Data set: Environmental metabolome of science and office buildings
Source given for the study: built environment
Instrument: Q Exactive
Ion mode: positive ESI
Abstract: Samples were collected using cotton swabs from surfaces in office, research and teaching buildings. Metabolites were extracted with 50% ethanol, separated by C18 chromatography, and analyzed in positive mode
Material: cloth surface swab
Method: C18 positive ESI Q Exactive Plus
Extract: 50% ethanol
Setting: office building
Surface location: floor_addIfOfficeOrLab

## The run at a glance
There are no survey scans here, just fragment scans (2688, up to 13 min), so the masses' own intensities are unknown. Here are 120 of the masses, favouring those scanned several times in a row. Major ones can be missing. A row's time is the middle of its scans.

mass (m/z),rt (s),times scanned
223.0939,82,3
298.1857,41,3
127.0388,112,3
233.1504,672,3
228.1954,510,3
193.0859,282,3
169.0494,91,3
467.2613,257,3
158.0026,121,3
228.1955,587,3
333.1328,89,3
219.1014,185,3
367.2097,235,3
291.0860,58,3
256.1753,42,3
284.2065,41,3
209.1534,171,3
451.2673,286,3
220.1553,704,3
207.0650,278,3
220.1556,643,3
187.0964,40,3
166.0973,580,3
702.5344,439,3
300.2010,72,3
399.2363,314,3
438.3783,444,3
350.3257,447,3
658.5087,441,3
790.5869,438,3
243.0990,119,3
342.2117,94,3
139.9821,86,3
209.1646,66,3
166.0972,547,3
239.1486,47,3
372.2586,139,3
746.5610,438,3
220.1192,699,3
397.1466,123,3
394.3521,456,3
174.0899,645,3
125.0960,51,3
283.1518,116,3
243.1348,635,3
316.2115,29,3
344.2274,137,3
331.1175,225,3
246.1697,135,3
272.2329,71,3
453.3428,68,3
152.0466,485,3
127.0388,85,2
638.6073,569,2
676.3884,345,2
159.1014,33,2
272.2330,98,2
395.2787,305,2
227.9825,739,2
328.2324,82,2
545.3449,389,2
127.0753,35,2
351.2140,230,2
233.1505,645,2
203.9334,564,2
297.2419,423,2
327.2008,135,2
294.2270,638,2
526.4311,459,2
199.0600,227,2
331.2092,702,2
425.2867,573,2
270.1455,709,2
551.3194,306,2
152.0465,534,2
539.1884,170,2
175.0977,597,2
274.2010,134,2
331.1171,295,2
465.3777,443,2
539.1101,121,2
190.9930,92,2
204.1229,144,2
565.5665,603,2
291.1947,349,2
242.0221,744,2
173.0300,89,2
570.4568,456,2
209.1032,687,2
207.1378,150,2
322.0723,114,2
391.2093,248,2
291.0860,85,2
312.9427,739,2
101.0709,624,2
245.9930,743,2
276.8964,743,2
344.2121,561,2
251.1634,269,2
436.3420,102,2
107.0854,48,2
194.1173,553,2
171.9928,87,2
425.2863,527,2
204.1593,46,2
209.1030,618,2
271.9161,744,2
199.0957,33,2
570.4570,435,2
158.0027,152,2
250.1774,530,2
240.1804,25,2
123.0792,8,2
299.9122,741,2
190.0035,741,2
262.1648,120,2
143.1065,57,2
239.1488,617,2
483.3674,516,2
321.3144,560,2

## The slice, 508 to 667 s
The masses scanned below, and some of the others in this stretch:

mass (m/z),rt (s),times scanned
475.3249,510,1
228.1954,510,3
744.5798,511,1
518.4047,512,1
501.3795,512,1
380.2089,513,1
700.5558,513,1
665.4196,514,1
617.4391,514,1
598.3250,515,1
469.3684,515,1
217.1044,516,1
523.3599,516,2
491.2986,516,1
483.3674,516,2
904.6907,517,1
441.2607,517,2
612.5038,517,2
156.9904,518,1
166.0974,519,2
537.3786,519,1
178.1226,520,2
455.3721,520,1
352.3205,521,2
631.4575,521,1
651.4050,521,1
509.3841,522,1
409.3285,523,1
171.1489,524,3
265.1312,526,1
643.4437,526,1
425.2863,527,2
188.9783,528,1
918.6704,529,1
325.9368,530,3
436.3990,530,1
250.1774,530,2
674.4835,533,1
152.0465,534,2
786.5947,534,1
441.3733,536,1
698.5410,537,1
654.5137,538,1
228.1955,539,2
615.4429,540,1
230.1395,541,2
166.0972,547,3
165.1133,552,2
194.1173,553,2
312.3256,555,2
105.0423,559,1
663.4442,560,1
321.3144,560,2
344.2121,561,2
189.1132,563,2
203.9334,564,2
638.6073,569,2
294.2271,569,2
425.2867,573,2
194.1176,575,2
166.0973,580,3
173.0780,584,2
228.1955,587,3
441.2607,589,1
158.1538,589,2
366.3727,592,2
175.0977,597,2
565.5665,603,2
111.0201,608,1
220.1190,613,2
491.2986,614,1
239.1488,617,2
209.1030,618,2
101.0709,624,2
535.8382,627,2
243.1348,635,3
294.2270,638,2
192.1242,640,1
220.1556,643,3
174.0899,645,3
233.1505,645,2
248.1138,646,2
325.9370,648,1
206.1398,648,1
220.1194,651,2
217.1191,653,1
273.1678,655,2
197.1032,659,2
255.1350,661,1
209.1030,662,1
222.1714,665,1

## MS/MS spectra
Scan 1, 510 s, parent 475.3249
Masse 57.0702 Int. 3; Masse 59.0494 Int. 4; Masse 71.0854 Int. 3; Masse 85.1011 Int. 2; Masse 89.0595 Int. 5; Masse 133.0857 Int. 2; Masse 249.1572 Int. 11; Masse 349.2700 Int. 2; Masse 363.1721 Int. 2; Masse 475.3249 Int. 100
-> Small ions: 133.0857 C6H13O3+, 89.0595 C4H9O2+, 85.1011 C6H13+, 71.0854 C5H11+, 59.0494 C3H7O+, 57.0702 C4H9+. Possible markers: 133.0857 (polyethylene glycol unit), 89.0595 (polyethylene glycol unit).

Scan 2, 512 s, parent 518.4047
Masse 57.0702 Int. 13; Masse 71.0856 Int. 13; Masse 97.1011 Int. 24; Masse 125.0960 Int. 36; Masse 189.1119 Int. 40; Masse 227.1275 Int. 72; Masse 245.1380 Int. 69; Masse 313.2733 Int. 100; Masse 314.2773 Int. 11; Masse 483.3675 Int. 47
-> Tentative composition C28H56NO7+.
Assigned peaks: 57.0702 = C4H9+; 71.0856 = C5H11+; 97.1011 = C7H13+; 125.0960 = C8H13O+; 189.1119 = C9H17O4+; 227.1275 = C12H19O4+; 245.1380 = C12H21O5+; 313.2733 = C19H37O3+; 483.3675 = C28H51O6+ (H2O + NH3 lost)

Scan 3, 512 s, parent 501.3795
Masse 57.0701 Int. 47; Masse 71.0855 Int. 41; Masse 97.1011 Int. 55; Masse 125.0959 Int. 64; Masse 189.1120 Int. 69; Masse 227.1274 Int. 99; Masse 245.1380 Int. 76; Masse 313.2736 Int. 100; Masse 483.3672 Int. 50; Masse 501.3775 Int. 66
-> Tentative composition C28H53O7+.
Assigned peaks: 57.0701 = C4H9+; 71.0855 = C5H11+; 97.1011 = C7H13+; 125.0959 = C8H13O+; 189.1120 = C9H17O4+; 227.1274 = C12H19O4+; 245.1380 = C12H21O5+; 313.2736 = C19H37O3+; 483.3672 = C28H51O6+ (H2O lost); 501.3775 = precursor

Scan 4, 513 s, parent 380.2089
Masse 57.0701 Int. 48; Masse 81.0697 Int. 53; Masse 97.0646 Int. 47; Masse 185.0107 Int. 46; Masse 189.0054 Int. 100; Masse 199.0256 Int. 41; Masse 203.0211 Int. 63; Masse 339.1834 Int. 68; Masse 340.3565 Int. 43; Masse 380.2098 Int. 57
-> Small ions: 97.0646 C6H9O+, 81.0697 C6H9+, 57.0701 C4H9+. Ranked ion formulas (unconfirmed): C17H34NO6S+, score 0.33.

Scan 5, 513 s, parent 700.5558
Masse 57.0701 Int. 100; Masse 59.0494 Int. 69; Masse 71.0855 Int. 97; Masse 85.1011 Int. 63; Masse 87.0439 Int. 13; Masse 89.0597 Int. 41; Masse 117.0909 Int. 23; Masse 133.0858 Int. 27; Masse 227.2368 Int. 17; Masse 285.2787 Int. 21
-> Likely formula C36H74O11 ([M+NH4]+, ion C36H78NO11+). Class: Organooxygen compounds.
Assigned peaks: 57.0701 = C4H9+; 59.0494 = C3H7O+; 71.0855 = C5H11+; 85.1011 = C6H13+; 87.0439 = C4H7O2+; 89.0597 = C4H9O2+; 117.0909 = C6H13O2+; 133.0858 = C6H13O3+; 227.2368 = C15H31O+; 285.2787 = C18H37O2+

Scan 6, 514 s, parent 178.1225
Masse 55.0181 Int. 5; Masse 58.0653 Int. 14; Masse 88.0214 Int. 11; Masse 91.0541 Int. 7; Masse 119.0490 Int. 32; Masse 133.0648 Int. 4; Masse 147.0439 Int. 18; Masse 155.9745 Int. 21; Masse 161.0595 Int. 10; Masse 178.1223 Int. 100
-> Ion formula C11H16NO+; adduct and structure open.

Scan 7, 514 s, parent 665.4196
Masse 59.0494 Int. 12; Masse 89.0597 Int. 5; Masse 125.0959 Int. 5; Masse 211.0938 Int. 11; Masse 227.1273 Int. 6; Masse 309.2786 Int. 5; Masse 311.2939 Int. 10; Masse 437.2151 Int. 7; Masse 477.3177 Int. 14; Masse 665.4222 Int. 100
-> Tentative composition C35H62NaO10+.
Assigned peaks: 59.0494 = C3H7O+; 125.0959 = C8H13O+; 211.0938 = C9H16NaO4+; 227.1273 = C12H19O4+; 309.2786 = C20H37O2+; 311.2939 = C20H39O2+; 437.2151 = C21H34NaO8+; 477.3177 = C26H46NaO6+; 665.4222 = precursor

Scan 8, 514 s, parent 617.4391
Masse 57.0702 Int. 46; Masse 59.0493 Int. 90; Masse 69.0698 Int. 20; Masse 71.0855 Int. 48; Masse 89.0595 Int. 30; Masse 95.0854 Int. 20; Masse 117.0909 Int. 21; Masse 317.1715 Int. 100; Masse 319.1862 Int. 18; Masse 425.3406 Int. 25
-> Small ions: 117.0909 C6H13O2+, 95.0854 C7H11+, 89.0595 C4H9O2+, 71.0855 C5H11+, 69.0698 C5H9+, 59.0493 C3H7O+, 57.0702 C4H9+. Possible markers: 89.0595 (polyethylene glycol unit).

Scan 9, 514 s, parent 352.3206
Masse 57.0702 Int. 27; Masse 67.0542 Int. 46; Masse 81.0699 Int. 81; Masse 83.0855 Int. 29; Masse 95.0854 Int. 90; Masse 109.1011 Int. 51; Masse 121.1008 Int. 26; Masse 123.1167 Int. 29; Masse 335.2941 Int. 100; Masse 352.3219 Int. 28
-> Tentatively the lipid FA 22:3 (C22H38O2, [M+NH4]+).
Assigned peaks: 57.0702 = C4H9+; 67.0542 = C5H7+; 81.0699 = C6H9+; 83.0855 = C6H11+; 95.0854 = C7H11+; 109.1011 = C8H13+; 121.1008 = C9H13+; 123.1167 = C9H15+; 335.2941 = C22H39O2+ (NH3 lost); 352.3219 = precursor

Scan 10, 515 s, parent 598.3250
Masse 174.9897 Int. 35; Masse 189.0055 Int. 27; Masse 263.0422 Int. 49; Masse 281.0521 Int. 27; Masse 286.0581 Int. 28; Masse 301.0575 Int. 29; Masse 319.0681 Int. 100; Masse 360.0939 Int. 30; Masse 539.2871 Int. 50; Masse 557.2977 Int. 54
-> Tentative composition C27H52NO11S+. This spectrum alone may not be enough to confirm it.
Assigned peaks: 174.9897 = C2H7O7S+; 189.0055 = C3H9O7S+; 263.0422 = C6H15O9S+; 281.0521 = C12H11NO7+•; 286.0581 = C8H16NO8S+; 539.2871 = C25H47O10S+ (C2H5NO lost); 557.2977 = C25H49O11S+ (C2H3N lost)

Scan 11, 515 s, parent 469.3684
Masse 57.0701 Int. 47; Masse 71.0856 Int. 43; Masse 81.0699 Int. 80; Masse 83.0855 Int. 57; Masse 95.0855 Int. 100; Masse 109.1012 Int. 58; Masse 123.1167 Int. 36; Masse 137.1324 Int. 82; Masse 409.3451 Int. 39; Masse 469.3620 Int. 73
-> Small ions: 137.1324 C10H17+, 123.1167 C9H15+, 109.1012 C8H13+, 95.0855 C7H11+, 83.0855 C6H11+, 81.0699 C6H9+, 71.0856 C5H11+, 57.0701 C4H9+.

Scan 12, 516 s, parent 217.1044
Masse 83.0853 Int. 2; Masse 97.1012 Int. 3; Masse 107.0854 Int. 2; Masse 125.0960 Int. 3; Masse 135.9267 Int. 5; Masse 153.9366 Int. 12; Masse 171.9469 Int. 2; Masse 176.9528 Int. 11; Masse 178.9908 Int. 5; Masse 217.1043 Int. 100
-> Tentative composition C8H18NaO5+. A better scan would help confirm this.

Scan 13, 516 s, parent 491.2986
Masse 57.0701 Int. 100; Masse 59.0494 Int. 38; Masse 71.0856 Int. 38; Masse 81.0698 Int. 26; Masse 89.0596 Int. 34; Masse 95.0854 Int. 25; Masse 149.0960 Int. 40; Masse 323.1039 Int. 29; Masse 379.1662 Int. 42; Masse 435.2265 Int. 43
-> Small ions: 149.0960 C10H13O+, 95.0854 C7H11+, 89.0596 C4H9O2+, 81.0698 C6H9+, 71.0856 C5H11+, 59.0494 C3H7O+, 57.0701 C4H9+. Possible markers: 89.0596 (polyethylene glycol unit).

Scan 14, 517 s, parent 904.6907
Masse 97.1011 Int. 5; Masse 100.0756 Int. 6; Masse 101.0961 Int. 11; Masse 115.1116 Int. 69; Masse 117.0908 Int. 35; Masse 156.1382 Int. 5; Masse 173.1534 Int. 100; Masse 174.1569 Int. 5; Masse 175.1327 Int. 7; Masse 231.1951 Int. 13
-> Tentative composition C46H98NO15+. Class: Organooxygen compounds.
Structure candidates for C46H94O15 [M+NH4]+, most likely first: CCCCOCC(C)OCC(C)OCC(C)OCC(C)OCC(C)OCC(C)OCC(C)OCC(C)OCC(C)OCC(C)OCC(C)OCC(C)OCC(C)OCC(C)O 0.43; CCCCOC(C)COC(C)COC(C)COC(C)COC(C)COC(C)COC(C)COC(C)COC(C)COC(C)COC(C)COC(C)COC(C)COC(C)CO 0.09; other 0.48
Assigned peaks: 97.1011 = C7H13+; 101.0961 = C6H13O+; 115.1116 = C7H15O+; 117.0908 = C6H13O2+; 156.1382 = C9H18NO+; 173.1534 = C10H21O2+; 175.1327 = C9H19O3+; 231.1951 = C13H27O3+

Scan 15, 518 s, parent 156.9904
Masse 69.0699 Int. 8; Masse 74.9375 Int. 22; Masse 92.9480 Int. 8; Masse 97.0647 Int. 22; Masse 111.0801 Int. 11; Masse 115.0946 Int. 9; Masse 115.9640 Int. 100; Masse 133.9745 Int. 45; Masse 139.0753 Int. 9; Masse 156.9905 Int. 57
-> No annotation.

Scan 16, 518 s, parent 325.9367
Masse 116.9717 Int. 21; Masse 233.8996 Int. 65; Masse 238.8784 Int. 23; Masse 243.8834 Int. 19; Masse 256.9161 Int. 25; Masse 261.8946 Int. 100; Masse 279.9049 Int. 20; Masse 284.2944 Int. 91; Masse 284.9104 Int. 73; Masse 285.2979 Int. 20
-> Reads as inorganic or metal-containing ion.

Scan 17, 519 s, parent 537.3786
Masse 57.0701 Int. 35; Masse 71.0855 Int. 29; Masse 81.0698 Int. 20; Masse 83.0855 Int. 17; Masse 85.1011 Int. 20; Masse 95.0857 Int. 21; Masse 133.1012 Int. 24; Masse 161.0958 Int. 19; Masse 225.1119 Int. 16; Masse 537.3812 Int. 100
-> Ranked ion formulas (unconfirmed): C31H53O7+, score 0.65. The first would be C31H52O7 as [M+H]+. If C31H53O7+: peaks explained: 225.1119 C12H17O4+, 161.0958 C11H13O+, 133.1012 C10H13+, 95.0857 C7H11+, 85.1011 C6H13+, 83.0855 C6H11+, 81.0698 C6H9+, 71.0855 C5H11+, 57.0701 C4H9+.

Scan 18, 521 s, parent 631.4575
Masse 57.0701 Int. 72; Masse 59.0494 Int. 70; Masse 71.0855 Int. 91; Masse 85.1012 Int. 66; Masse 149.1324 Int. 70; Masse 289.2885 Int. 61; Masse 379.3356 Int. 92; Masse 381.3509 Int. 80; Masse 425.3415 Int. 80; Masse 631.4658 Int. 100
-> Small ions: 149.1324 C11H17+, 85.1012 C6H13+, 71.0855 C5H11+, 59.0494 C3H7O+, 57.0701 C4H9+.

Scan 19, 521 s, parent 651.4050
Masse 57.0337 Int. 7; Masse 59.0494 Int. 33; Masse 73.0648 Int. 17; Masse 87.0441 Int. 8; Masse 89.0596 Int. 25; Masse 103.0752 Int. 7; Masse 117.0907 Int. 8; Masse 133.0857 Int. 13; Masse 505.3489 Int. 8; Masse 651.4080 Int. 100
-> Tentative composition C34H60NaO10+. A better scan would help confirm this.
Assigned peaks: 57.0337 = C3H5O+; 59.0494 = C3H7O+; 73.0648 = C4H9O+; 87.0441 = C4H7O2+; 103.0752 = C5H11O2+; 117.0907 = C6H13O2+; 505.3489 = C28H50NaO6+; 651.4080 = precursor

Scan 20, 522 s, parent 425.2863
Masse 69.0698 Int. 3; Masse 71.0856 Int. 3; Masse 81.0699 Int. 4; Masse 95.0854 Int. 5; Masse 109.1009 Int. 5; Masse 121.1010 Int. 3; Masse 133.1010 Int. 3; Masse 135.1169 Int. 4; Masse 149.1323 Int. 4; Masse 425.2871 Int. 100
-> [M+Na]+ of C22H42O6, probably Triethylene glycol bis(2-ethylhexanoate), CCCCC(CC)C(=O)OCCOCCOCCOC(=O)C(CC)CCCC. Another ion of the same compound would help confirm this.
Assigned peaks: 69.0698 = C5H9+; 71.0856 = C5H11+; 81.0699 = C6H9+; 95.0854 = C7H11+; 109.1009 = C8H13+; 121.1010 = C9H13+; 133.1010 = C10H13+; 135.1169 = C10H15+; 149.1323 = C11H17+; 425.2871 = precursor

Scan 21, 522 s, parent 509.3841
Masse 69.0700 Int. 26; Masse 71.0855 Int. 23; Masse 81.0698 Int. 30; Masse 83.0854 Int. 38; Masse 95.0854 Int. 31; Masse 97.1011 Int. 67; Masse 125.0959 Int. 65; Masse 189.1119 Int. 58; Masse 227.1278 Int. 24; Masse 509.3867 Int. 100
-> Ranked ion formulas (unconfirmed): C30H53O6+, score 0.58. The first would be C30H52O6 as [M+H]+. If C30H53O6+: assigned product ions: 227.1278 C12H19O4+, 189.1119 C9H17O4+, 125.0959 C8H13O+, 97.1011 C7H13+, 95.0854 C7H11+, 83.0854 C6H11+, 81.0698 C6H9+, 71.0855 C5H11+, 69.0700 C5H9+.

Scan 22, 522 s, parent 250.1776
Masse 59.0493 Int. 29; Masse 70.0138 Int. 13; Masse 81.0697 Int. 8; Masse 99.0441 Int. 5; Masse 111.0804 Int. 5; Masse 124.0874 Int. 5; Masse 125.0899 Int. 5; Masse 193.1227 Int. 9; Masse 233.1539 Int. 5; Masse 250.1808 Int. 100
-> Tentatively 13-aminotridec-8-enoic acid, NCCCCC=CCCCCCCC(=O)O or a related isomer (C13H25NO2, [M+Na]+). Class: Fatty Acyls. Another ion of the same compound would help confirm this.
Assigned peaks: 59.0493 = C3H7O+; 81.0697 = C6H9+; 99.0441 = C5H7O2+; 111.0804 = C7H11O+

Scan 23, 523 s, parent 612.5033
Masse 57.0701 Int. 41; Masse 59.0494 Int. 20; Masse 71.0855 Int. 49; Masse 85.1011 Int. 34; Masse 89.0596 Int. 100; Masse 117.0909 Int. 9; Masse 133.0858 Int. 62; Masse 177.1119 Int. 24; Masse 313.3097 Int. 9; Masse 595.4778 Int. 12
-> Tentatively CCCCCCCCCCCCCCCCOCCOCCOCCOCCOCCOCCOCCOCCO or a related isomer (C32H66O9, [M+NH4]+). Class: Organooxygen compounds.
Assigned peaks: 57.0701 = C4H9+; 59.0494 = C3H7O+; 71.0855 = C5H11+; 85.1011 = C6H13+; 117.0909 = C6H13O2+; 313.3097 = C20H41O2+; 595.4778 = C32H67O9+ (NH3 lost)

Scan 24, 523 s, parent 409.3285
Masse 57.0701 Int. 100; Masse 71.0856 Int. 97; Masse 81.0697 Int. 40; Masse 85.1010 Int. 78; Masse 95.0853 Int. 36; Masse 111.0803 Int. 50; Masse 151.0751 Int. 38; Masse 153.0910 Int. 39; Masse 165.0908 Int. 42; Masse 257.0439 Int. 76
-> Small ions: 165.0908 C10H13O2+, 153.0910 C9H13O2+, 151.0751 C9H11O2+, 111.0803 C7H11O+, 95.0853 C7H11+, 85.1010 C6H13+, 81.0697 C6H9+, 71.0856 C5H11+, 57.0701 C4H9+. Ranked ion formulas (unconfirmed): C23H46NaO4+, score 0.09.

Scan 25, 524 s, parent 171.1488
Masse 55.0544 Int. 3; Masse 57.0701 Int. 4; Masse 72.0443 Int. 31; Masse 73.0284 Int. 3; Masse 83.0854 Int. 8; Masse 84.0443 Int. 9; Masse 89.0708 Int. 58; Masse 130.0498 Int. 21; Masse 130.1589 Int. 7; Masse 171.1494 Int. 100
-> Tentatively 3-Cyclohexyl-1,1-dimethylurea, CN(C)C(=O)NC1CCCCC1 or a related isomer (C9H18N2O, [M+H]+).
Structure candidates for C9H18N2O [M+H]+, most likely first: 3-Cyclohexyl-1,1-dimethylurea, CN(C)C(=O)NC1CCCCC1 0.26; other 0.74
Assigned peaks: 55.0544 = C4H7+; 57.0701 = C4H9+; 72.0443 = C3H6NO+ (C6H13N lost); 83.0854 = C6H11+ (C3H8N2O lost); 84.0443 = C4H6NO+ (C5H13N lost); 89.0708 = C3H9N2O+ (C6H10 lost); 171.1494 = precursor

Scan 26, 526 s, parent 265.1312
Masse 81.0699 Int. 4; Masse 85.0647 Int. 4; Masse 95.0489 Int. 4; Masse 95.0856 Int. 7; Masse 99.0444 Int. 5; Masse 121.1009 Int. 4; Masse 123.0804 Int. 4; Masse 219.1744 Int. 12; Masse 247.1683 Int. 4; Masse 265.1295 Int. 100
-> Small ions: 123.0804 C8H11O+, 121.1009 C9H13+, 99.0444 C5H7O2+, 95.0856 C7H11+, 95.0489 C6H7O+, 85.0647 C5H9O+, 81.0699 C6H9+.

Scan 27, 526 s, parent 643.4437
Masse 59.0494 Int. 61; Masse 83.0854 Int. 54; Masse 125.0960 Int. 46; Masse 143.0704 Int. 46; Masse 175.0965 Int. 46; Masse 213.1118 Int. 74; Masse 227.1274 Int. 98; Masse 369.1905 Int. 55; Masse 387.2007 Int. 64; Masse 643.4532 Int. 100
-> Small ions: 143.0704 C7H11O3+, 125.0960 C8H13O+, 83.0854 C6H11+, 59.0494 C3H7O+.

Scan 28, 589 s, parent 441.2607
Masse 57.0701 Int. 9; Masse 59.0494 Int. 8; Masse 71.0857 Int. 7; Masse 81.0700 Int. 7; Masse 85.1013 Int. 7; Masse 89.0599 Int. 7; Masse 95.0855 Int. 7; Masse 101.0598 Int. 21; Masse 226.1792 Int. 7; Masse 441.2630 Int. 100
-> Ranked ion formulas (unconfirmed): C20H42O8P+, score 0.67; C25H38NaO5+, score 0.08. The first would be C20H41O8P as [M+H]+. If C20H42O8P+: peaks explained: 101.0598 C5H9O2+, 95.0855 C7H11+, 89.0599 C4H9O2+, 85.1013 C6H13+, 81.0700 C6H9+, 71.0857 C5H11+, 59.0494 C3H7O+, 57.0701 C4H9+.

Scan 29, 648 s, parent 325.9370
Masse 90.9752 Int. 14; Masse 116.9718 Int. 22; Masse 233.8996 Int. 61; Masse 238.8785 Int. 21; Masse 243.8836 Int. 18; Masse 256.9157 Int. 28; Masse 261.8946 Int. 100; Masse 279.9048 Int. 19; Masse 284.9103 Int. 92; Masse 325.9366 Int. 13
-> Reads as inorganic or metal-containing ion.

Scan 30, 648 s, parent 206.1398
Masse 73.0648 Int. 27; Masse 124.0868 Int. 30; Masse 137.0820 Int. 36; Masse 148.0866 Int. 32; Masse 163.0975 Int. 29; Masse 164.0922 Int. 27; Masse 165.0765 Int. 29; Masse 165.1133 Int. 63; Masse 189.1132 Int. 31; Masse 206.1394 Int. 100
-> Tentative composition C10H16N5+.
Assigned peaks: 124.0868 = C6H10N3+ (C4H6N2 lost); 137.0820 = C6H9N4+ (C4H7N lost); 148.0866 = C8H10N3+ (C2H6N2 lost); 163.0975 = C8H11N4+ (C2H5N lost); 164.0922 = C7H10N5+ (C3H6 lost); 165.1133 = C8H13N4+ (C2H3N lost); 189.1132 = C10H13N4+ (NH3 lost); 206.1394 = precursor

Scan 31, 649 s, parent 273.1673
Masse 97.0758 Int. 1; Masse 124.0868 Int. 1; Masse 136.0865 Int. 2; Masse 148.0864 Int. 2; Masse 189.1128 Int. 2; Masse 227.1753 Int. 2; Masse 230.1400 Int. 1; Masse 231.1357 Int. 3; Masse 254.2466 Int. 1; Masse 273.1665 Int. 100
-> Tentative composition C12H26NaO5+. Another ion of the same compound would help confirm this.

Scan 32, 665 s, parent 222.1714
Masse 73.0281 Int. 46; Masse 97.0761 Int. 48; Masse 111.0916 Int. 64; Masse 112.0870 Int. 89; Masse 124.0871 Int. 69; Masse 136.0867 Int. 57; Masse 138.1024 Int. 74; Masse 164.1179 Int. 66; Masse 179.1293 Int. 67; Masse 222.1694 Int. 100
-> Ranked ion formulas (unconfirmed): C11H20N5+, score 0.80. The first would be C11H19N5 as [M+H]+. If C11H20N5+: peaks explained: 179.1293 C9H15N4+, 164.1179 C9H14N3+, 138.1024 C7H12N3+, 136.0867 C7H10N3+, 124.0871 C6H10N3+, 112.0870 C5H10N3+, 111.0916 C6H11N2+, 97.0761 C5H9N2+.

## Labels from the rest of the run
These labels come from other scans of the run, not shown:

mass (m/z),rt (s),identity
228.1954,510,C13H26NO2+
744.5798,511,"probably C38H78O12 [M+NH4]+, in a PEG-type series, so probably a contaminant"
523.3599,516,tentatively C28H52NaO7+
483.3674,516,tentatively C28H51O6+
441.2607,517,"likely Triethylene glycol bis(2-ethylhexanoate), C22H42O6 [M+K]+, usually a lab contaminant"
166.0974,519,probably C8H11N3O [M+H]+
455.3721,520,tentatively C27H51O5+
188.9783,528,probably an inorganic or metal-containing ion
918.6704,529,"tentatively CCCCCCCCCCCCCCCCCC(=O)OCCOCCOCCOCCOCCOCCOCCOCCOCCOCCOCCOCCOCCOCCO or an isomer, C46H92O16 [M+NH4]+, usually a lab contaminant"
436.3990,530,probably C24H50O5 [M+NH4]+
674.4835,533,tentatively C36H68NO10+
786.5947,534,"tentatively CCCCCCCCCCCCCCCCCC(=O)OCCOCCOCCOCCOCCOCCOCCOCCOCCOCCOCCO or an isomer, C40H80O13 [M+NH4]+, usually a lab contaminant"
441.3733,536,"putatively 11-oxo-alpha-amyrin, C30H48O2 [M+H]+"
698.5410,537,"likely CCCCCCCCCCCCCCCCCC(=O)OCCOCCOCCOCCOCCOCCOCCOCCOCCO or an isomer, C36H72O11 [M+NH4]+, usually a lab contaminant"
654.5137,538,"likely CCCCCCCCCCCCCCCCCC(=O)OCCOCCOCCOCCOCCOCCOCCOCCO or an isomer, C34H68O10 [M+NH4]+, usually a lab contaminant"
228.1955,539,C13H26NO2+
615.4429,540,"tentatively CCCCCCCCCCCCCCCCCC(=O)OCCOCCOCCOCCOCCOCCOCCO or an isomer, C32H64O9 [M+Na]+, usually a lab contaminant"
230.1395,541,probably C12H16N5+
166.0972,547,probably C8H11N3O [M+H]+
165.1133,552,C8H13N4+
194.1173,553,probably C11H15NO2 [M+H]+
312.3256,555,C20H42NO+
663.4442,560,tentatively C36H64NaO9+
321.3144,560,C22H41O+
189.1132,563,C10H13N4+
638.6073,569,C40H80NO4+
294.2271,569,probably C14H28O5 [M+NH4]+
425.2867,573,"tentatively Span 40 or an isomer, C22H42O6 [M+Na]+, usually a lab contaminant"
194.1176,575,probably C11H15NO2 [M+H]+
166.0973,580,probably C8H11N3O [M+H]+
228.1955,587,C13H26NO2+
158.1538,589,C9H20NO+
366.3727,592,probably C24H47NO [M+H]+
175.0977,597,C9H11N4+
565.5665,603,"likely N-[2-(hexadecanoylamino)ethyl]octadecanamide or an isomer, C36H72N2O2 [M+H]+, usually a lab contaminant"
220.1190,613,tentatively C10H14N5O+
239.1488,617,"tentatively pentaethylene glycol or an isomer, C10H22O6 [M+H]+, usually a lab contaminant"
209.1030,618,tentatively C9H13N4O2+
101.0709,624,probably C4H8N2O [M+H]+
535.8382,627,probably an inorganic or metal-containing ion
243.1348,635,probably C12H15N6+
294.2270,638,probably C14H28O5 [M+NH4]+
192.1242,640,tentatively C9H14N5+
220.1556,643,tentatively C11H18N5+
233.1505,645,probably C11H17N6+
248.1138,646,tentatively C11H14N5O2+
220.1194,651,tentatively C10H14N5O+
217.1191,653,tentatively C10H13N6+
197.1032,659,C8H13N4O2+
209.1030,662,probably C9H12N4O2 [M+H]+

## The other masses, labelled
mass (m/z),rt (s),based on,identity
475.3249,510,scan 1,unassigned
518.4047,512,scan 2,tentatively C28H56NO7+
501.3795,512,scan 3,tentatively C28H53O7+
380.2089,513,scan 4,unassigned
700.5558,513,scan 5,"probably C36H74O11 [M+NH4]+, in a PEG-type series, so probably a contaminant"
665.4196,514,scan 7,tentatively C35H62NaO10+
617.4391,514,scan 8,unassigned
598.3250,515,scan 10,tentatively C27H52NO11S+
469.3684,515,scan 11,unassigned
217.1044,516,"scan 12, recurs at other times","tentatively C8H18NaO5+ (perhaps background, or a peak's tail)"
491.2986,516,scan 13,unassigned
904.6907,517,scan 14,tentatively C46H98NO15+
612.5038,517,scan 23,"tentatively CCCCCCCCCCCCCCCCOCCOCCOCCOCCOCCOCCOCCOCCO or an isomer, C32H66O9 [M+NH4]+, usually a lab contaminant"
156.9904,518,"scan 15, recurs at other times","unassigned (perhaps background, or a peak's tail)"
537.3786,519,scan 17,unassigned
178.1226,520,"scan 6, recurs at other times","probably C11H16NO+ (perhaps background, or a peak's tail)"
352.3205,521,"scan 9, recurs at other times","tentatively FA 22:3, C22H38O2 [M+NH4]+ (perhaps background, or a peak's tail)"
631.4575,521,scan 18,unassigned
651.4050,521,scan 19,tentatively C34H60NaO10+
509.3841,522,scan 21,unassigned
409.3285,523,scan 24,unassigned
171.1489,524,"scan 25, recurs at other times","tentatively 3-Cyclohexyl-1,1-dimethylurea or an isomer, C9H18N2O [M+H]+ (perhaps background, or a peak's tail)"
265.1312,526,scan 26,unassigned
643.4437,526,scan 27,unassigned
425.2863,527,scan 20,"likely Triethylene glycol bis(2-ethylhexanoate), C22H42O6 [M+Na]+, usually a lab contaminant"
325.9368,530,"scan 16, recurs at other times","probably an inorganic or metal-containing ion (perhaps background, or a peak's tail)"
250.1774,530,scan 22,"tentatively 13-aminotridec-8-enoic acid or an isomer, C13H25NO2 [M+Na]+"
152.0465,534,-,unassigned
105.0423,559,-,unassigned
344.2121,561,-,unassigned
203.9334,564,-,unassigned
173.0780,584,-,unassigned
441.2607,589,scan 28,unassigned
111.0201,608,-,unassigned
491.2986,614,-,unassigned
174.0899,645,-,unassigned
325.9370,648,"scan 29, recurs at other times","probably an inorganic or metal-containing ion (perhaps background, or a peak's tail)"
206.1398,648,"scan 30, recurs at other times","tentatively C10H16N5+ (perhaps background, or a peak's tail)"
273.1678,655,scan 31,tentatively C12H26NaO5+
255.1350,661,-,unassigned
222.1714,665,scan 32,unassigned